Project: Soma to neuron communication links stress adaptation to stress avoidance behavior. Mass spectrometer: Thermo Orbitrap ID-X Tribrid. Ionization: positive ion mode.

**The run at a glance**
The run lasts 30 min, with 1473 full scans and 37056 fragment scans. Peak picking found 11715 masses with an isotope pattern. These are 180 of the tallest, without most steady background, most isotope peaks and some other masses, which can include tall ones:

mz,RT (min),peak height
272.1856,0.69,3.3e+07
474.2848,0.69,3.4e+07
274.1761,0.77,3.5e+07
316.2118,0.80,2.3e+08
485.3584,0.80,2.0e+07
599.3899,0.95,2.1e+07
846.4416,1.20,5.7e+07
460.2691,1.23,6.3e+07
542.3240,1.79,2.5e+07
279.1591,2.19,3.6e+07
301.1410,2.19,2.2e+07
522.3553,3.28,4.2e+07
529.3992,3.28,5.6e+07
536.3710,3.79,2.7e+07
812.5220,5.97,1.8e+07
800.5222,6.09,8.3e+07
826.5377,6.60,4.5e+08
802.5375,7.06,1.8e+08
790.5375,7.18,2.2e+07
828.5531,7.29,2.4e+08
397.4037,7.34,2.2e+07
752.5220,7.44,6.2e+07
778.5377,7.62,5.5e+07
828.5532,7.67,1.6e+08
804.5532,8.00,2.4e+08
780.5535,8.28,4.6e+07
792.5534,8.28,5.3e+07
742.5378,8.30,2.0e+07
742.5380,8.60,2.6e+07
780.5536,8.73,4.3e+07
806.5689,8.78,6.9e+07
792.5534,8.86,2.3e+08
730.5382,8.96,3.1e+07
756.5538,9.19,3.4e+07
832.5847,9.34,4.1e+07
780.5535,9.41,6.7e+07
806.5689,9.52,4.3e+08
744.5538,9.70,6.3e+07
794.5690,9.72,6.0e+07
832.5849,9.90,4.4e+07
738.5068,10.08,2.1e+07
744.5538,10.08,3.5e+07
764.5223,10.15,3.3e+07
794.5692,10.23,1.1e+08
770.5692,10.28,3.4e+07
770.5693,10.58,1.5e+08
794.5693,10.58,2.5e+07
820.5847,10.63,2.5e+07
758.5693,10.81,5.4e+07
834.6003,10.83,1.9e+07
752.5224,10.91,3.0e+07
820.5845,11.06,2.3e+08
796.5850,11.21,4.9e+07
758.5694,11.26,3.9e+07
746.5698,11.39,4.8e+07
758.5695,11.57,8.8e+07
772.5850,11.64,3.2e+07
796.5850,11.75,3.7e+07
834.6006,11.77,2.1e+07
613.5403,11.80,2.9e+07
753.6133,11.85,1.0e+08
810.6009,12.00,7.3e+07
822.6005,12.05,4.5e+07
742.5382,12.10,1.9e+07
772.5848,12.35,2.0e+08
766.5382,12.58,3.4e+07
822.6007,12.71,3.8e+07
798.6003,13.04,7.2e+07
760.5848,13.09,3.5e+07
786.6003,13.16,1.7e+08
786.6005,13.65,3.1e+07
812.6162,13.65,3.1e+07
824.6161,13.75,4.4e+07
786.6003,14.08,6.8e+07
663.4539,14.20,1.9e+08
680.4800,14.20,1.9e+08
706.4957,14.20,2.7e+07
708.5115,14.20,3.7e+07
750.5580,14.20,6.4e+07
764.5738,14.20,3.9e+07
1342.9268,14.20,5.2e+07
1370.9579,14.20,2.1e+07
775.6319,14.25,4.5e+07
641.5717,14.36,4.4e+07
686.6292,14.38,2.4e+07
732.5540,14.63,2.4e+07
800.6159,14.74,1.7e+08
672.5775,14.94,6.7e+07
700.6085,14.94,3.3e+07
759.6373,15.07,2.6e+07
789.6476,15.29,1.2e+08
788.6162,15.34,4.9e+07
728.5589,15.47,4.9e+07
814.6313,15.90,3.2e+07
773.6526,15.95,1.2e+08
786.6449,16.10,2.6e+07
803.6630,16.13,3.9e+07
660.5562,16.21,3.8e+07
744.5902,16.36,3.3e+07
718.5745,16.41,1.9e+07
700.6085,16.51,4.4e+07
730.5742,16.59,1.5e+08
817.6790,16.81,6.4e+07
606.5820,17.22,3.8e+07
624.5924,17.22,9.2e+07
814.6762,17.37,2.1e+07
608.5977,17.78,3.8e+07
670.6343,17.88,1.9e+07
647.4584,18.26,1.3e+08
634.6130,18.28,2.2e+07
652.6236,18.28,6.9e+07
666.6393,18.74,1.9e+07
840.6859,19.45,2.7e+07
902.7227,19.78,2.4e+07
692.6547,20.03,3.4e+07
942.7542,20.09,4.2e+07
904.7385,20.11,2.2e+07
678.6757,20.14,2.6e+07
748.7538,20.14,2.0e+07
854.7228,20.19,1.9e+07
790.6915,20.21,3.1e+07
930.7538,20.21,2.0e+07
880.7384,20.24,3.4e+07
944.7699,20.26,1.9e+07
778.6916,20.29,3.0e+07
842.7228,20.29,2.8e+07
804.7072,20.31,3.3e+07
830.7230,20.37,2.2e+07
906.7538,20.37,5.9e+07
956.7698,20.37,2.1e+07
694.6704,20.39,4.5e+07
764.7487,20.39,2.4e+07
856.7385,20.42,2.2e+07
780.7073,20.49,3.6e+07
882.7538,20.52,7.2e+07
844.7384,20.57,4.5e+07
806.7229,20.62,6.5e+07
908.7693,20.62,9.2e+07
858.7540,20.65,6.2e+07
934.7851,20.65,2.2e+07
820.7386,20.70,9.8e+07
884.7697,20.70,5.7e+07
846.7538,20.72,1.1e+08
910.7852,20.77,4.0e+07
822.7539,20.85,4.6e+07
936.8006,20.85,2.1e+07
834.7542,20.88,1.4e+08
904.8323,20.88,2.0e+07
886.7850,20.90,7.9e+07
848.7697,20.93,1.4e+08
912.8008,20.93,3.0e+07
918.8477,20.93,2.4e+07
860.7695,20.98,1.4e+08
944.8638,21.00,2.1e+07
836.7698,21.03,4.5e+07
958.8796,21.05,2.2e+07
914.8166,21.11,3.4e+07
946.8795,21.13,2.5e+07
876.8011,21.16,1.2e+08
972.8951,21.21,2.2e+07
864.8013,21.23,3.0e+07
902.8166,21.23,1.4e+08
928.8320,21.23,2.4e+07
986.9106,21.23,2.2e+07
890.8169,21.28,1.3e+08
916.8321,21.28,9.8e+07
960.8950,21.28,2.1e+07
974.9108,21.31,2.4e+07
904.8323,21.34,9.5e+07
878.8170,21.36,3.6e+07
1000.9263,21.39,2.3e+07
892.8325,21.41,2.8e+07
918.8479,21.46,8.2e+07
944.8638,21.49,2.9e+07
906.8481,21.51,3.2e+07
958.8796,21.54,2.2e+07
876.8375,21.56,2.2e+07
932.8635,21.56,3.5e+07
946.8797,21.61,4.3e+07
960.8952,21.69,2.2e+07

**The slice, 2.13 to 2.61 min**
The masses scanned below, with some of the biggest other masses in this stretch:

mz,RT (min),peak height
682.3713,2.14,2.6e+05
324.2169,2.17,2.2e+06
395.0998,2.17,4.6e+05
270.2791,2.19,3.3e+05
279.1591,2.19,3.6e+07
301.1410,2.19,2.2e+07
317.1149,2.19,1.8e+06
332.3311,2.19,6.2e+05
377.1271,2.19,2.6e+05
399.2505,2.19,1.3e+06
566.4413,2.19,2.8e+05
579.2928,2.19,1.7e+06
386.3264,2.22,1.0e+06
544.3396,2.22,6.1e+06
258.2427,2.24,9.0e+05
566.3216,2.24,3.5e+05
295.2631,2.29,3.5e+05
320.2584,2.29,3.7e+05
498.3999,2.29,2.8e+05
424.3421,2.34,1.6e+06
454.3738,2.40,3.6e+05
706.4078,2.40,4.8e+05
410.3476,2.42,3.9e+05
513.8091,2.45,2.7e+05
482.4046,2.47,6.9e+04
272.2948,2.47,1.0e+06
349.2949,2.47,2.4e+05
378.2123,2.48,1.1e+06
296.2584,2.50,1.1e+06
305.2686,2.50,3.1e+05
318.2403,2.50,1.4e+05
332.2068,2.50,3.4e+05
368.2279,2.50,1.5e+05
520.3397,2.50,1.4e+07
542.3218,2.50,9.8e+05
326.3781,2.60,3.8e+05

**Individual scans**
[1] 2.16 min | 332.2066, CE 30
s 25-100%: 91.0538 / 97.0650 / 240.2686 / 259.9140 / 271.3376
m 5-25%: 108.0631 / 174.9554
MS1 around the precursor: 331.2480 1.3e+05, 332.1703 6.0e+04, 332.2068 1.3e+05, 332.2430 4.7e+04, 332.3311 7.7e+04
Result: Tentative composition C16H30NO6+. This scan alone may not settle the call. The spectrum may be mixed.

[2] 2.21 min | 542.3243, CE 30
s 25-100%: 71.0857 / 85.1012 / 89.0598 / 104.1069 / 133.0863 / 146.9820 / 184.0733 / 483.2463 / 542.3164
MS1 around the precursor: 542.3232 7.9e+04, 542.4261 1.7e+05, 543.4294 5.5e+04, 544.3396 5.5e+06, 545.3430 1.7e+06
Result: A weak lead: LPC 20:5, C28H48NO7P, [M+H]+. The spectrum may be mixed.
Peak assignments: 184.0733 C5H15NO4P+; 104.1069 C5H14NO+; 85.1012 C6H13+; 71.0857 C5H11+

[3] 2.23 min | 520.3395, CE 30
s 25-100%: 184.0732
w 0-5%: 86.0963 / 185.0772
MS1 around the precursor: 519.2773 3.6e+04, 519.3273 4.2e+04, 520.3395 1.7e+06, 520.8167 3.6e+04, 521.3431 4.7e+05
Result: Likely the lipid LPC 18:2 (C26H50NO7P, [M+H]+).
Peak assignments: 184.0732 C5H15NO4P+

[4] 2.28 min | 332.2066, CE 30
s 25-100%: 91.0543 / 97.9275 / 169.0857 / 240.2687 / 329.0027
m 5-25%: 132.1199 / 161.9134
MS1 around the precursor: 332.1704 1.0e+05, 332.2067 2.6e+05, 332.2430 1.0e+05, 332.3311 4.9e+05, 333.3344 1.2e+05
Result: Tentative composition C16H30NO6+. This scan alone may not settle the call. The spectrum may be mixed.

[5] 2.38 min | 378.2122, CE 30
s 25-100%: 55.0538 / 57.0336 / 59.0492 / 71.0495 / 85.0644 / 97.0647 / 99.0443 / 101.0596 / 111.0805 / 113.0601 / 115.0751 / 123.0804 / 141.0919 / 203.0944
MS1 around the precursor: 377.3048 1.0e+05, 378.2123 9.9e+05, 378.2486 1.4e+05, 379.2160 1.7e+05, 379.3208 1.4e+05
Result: Composition C17H32NO8+; not identified further.
Peak assignments: 203.0944 C12H13NO2+•; 123.0804 C8H11O+; 115.0751 C6H11O2+; 113.0601 C6H9O2+; 111.0805 C7H11O+; 101.0596 C5H9O2+; 99.0443 C5H7O2+; 97.0647 C6H9O+; 85.0644 C5H9O+; 71.0495 C4H7O+; 59.0492 C3H7O+; 57.0336 C3H5O+; 55.0538 C4H7+

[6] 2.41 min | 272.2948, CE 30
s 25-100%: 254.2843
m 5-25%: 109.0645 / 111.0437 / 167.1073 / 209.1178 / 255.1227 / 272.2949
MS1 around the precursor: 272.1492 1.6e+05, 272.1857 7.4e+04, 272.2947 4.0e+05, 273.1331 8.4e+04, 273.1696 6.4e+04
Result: Likely formula C17H37NO ([M+H]+, ion C17H38NO+).
Peak assignments: 272.2949 C17H38NO+ (precursor); 254.2843 C17H36N+

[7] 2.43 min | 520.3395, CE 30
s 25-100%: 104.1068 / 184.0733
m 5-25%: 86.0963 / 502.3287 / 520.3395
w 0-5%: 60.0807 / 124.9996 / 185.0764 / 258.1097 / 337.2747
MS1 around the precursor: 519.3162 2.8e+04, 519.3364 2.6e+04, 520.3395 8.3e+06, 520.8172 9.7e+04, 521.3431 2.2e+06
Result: lysophosphatidylcholine; LPC 18:2; C26H50NO7P; [M+H]+. Double-bond position and branching are not determined.
Peak assignments: 520.3395 C26H51NO7P+ (precursor); 502.3287 C26H49NO6P+; 184.0733 C5H15NO4P+; 104.1068 C5H14NO+; 86.0963 C5H12N+

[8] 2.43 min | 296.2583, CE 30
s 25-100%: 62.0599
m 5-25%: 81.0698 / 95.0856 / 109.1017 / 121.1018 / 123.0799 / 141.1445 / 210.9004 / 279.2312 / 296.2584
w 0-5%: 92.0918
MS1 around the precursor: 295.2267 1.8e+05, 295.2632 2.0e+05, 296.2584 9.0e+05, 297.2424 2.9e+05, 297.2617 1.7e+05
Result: Lipid: NAE 16:2 (C18H33NO2, [M+H]+).
Peak assignments: 296.2584 C18H34NO2+ (precursor); 279.2312 C18H31O2+; 123.0799 C8H11O+; 121.1018 C9H13+; 109.1017 C8H13+; 95.0856 C7H11+; 81.0698 C6H9+; 62.0599 C2H8NO+

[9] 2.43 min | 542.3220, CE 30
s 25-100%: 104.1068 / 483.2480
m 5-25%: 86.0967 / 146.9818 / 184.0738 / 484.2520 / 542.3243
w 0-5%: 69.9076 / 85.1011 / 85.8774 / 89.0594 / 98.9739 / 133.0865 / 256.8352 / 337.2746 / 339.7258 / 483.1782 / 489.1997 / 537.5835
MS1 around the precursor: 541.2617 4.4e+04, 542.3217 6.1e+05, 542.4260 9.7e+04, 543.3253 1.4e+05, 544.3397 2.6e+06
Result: This mass peaks at the same time as that of scan 3, and together they fit one molecule, C26H50NO7P, as [M+H]+ there and [M+Na]+ here. That would make the ion C26H50NNaO7P+.
Peak assignments: 542.3243 C26H50NNaO7P+ (precursor); 483.2480 C23H41NaO7P+; 146.9818 C2H5NaO4P+; 104.1068 C5H14NO+; 86.0967 C5H12N+

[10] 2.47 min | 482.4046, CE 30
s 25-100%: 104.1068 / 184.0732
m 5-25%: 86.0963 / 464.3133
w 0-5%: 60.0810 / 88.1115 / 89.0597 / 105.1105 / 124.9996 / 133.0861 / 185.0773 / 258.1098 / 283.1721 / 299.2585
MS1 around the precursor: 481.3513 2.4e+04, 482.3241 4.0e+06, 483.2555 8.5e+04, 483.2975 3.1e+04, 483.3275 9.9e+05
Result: By mass alone: 104.1068 C5H14NO+, 86.0963 C5H12N+. Commonly read as 104.1068 (choline), though other structures fit. The spectrum may be mixed.

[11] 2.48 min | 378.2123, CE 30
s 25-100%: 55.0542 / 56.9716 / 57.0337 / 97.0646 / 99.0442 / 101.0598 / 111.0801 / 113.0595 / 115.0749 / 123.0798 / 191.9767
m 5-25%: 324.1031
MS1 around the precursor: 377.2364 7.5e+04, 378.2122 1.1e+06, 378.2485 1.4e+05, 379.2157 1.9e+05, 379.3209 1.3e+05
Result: Composition C17H32NO8+; not identified further.
Peak assignments: 123.0798 C8H11O+; 115.0749 C6H11O2+; 113.0595 C6H9O2+; 111.0801 C7H11O+; 101.0598 C5H9O2+; 99.0442 C5H7O2+; 97.0646 C6H9O+; 57.0337 C3H5O+; 55.0542 C4H7+

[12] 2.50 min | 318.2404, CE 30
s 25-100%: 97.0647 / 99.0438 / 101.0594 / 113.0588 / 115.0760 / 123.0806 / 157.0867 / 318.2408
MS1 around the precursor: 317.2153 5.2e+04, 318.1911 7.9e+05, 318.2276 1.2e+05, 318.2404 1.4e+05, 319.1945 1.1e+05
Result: Elutes with scan 8, and together they fit one molecule, C18H33NO2, as [M+H]+ there and [M+Na]+ here. So this ion is probably C18H33NNaO2+.
Peak assignments: 318.2408 C18H33NNaO2+ (precursor); 123.0806 C8H11O+; 115.0760 C6H11O2+; 113.0588 C6H9O2+; 101.0594 C5H9O2+; 99.0438 C5H7O2+; 97.0647 C6H9O+

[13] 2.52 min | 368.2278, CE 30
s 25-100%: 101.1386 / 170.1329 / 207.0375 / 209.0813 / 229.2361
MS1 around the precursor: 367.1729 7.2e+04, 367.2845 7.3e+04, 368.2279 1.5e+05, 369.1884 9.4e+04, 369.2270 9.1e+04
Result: Tentative composition C16H34NO8+. Another ion of the same compound would help confirm this. Some main peaks are unassigned, so the spectrum may be mixed. The spectrum may be mixed.

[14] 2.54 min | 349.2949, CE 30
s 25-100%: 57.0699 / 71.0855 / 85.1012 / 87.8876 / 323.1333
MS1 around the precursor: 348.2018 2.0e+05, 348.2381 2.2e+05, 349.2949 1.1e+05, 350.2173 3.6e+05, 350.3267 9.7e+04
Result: Composition C19H41O5+; not identified further.
Peak assignments: 85.1012 C6H13+; 71.0855 C5H11+; 57.0699 C4H9+
Possible structures for C19H40O5 [M+H]+ (probability): 0.18 2-[2-[2-(2-undecoxyethoxy)ethoxy]ethoxy]ethanol, CCCCCCCCCCCOCCOCCOCCOCCO; 0.04 3-[(2S)-4-dodecoxy-3-hydroxybutan-2-yl]oxypropane-1,2-diol, CCCCCCCCCCCCOCC(O)C(C)OCC(O)CO; 0.04 3-(1-dodecoxy-3-methoxypropan-2-yl)oxypropane-1,2-diol, CCCCCCCCCCCCOCC(COC)OCC(O)CO; 0.04 3-[2-hydroxy-3-(11-methyldodecoxy)propoxy]propane-1,2-diol, CC(C)CCCCCCCCCCOCC(O)COCC(O)CO; 0.70 other

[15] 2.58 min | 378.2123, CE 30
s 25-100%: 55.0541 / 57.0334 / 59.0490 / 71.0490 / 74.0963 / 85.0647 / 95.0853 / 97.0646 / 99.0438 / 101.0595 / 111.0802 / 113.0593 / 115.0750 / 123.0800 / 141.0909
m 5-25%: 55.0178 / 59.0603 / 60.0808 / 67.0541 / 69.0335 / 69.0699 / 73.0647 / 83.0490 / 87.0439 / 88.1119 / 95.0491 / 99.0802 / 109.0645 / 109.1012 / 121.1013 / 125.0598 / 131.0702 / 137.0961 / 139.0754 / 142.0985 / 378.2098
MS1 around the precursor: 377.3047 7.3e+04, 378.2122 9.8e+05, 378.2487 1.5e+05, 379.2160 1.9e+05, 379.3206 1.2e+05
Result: Composition C17H32NO8+; not identified further.
Peak assignments: 378.2098 C17H32NO8+ (precursor); 141.0909 C8H13O2+; 139.0754 C8H11O2+; 137.0961 C9H13O+; 131.0702 C6H11O3+; 125.0598 C7H9O2+; 123.0800 C8H11O+; 121.1013 C9H13+; 115.0750 C6H11O2+; 113.0593 C6H9O2+; 111.0802 C7H11O+; 109.1012 C8H13+; 109.0645 C7H9O+; 101.0595 C5H9O2+; 99.0802 C6H11O+; 99.0438 C5H7O2+; 97.0646 C6H9O+; 95.0853 C7H11+; 95.0491 C6H7O+; 87.0439 C4H7O2+; 85.0647 C5H9O+; 83.0490 C5H7O+; 73.0647 C4H9O+; 71.0490 C4H7O+; 69.0699 C5H9+; 69.0335 C4H5O+; 67.0541 C5H7+; 59.0490 C3H7O+; 57.0334 C3H5O+; 55.0541 C4H7+; 55.0178 C3H3O+

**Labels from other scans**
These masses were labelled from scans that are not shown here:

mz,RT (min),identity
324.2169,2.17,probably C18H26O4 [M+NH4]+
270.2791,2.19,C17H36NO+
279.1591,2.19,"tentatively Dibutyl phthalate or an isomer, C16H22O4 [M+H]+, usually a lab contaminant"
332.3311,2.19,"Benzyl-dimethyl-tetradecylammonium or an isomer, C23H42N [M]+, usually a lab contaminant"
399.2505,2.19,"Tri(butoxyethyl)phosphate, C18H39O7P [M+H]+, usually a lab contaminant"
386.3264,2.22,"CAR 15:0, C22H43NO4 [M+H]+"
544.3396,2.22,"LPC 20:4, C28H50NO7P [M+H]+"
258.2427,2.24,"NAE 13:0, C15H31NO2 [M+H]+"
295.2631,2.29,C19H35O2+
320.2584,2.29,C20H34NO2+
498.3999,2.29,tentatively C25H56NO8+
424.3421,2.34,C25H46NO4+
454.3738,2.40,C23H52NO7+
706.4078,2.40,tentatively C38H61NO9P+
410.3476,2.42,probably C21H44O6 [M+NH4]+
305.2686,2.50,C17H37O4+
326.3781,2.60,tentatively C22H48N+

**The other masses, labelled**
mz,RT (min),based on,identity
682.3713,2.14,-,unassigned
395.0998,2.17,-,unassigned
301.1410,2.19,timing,"probably [M+Na]+ of the molecule that gives 279.1591 (tentatively Dibutyl phthalate or an isomer), usually a lab contaminant"
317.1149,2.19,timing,"probably [M+K]+ of the molecule that gives 279.1591 (tentatively Dibutyl phthalate or an isomer), usually a lab contaminant"
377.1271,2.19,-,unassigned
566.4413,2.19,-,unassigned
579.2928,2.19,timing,"probably [2M+Na]+ of the molecule that gives 279.1591 (tentatively Dibutyl phthalate or an isomer), usually a lab contaminant"
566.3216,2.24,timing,probably [M+Na]+ of the molecule that gives 544.3396 (LPC 20:4)
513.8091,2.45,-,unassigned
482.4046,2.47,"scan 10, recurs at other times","unassigned (perhaps background, or a peak's tail)"
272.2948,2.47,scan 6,probably C17H37NO [M+H]+
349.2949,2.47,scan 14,C19H41O5+
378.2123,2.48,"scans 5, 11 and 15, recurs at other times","C17H32NO8+ (perhaps background, or a peak's tail)"
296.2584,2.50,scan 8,"NAE 16:2, C18H33NO2 [M+H]+"
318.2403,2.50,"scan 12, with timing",probably [M+Na]+ of the molecule that gives 296.2584 (NAE 16:2)
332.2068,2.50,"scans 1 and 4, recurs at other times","tentatively C16H30NO6+ (the spectrum may be mixed) (perhaps background, or a peak's tail)"
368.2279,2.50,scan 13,tentatively C16H34NO8+ (the spectrum may be mixed)
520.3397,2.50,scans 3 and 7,"likely LPC 18:2, C26H50NO7P [M+H]+"
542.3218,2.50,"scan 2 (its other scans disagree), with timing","tentatively LPC 20:5, C28H48NO7P [M+H]+ (the spectrum may be mixed), though it may just be [M+Na]+ of the molecule that gives 520.3397 (likely LPC 18:2)"

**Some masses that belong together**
- At 2.19 min, 4 masses probably come from one molecule, tentatively Dibutyl phthalate or an isomer (C16H22O4), usually a lab contaminant: 279.1591 [M+H]+, 301.1410 [M+Na]+, 317.1149 [M+K]+ and 579.2928 [2M+Na]+.
- At 2.22 min, 2 masses probably come from one molecule, LPC 20:4 (C28H50NO7P): 544.3396 [M+H]+ and 566.3216 [M+Na]+.
- At 2.50 min, 2 masses probably come from one molecule, NAE 16:2 (C18H33NO2): 296.2584 [M+H]+ and 318.2403 [M+Na]+.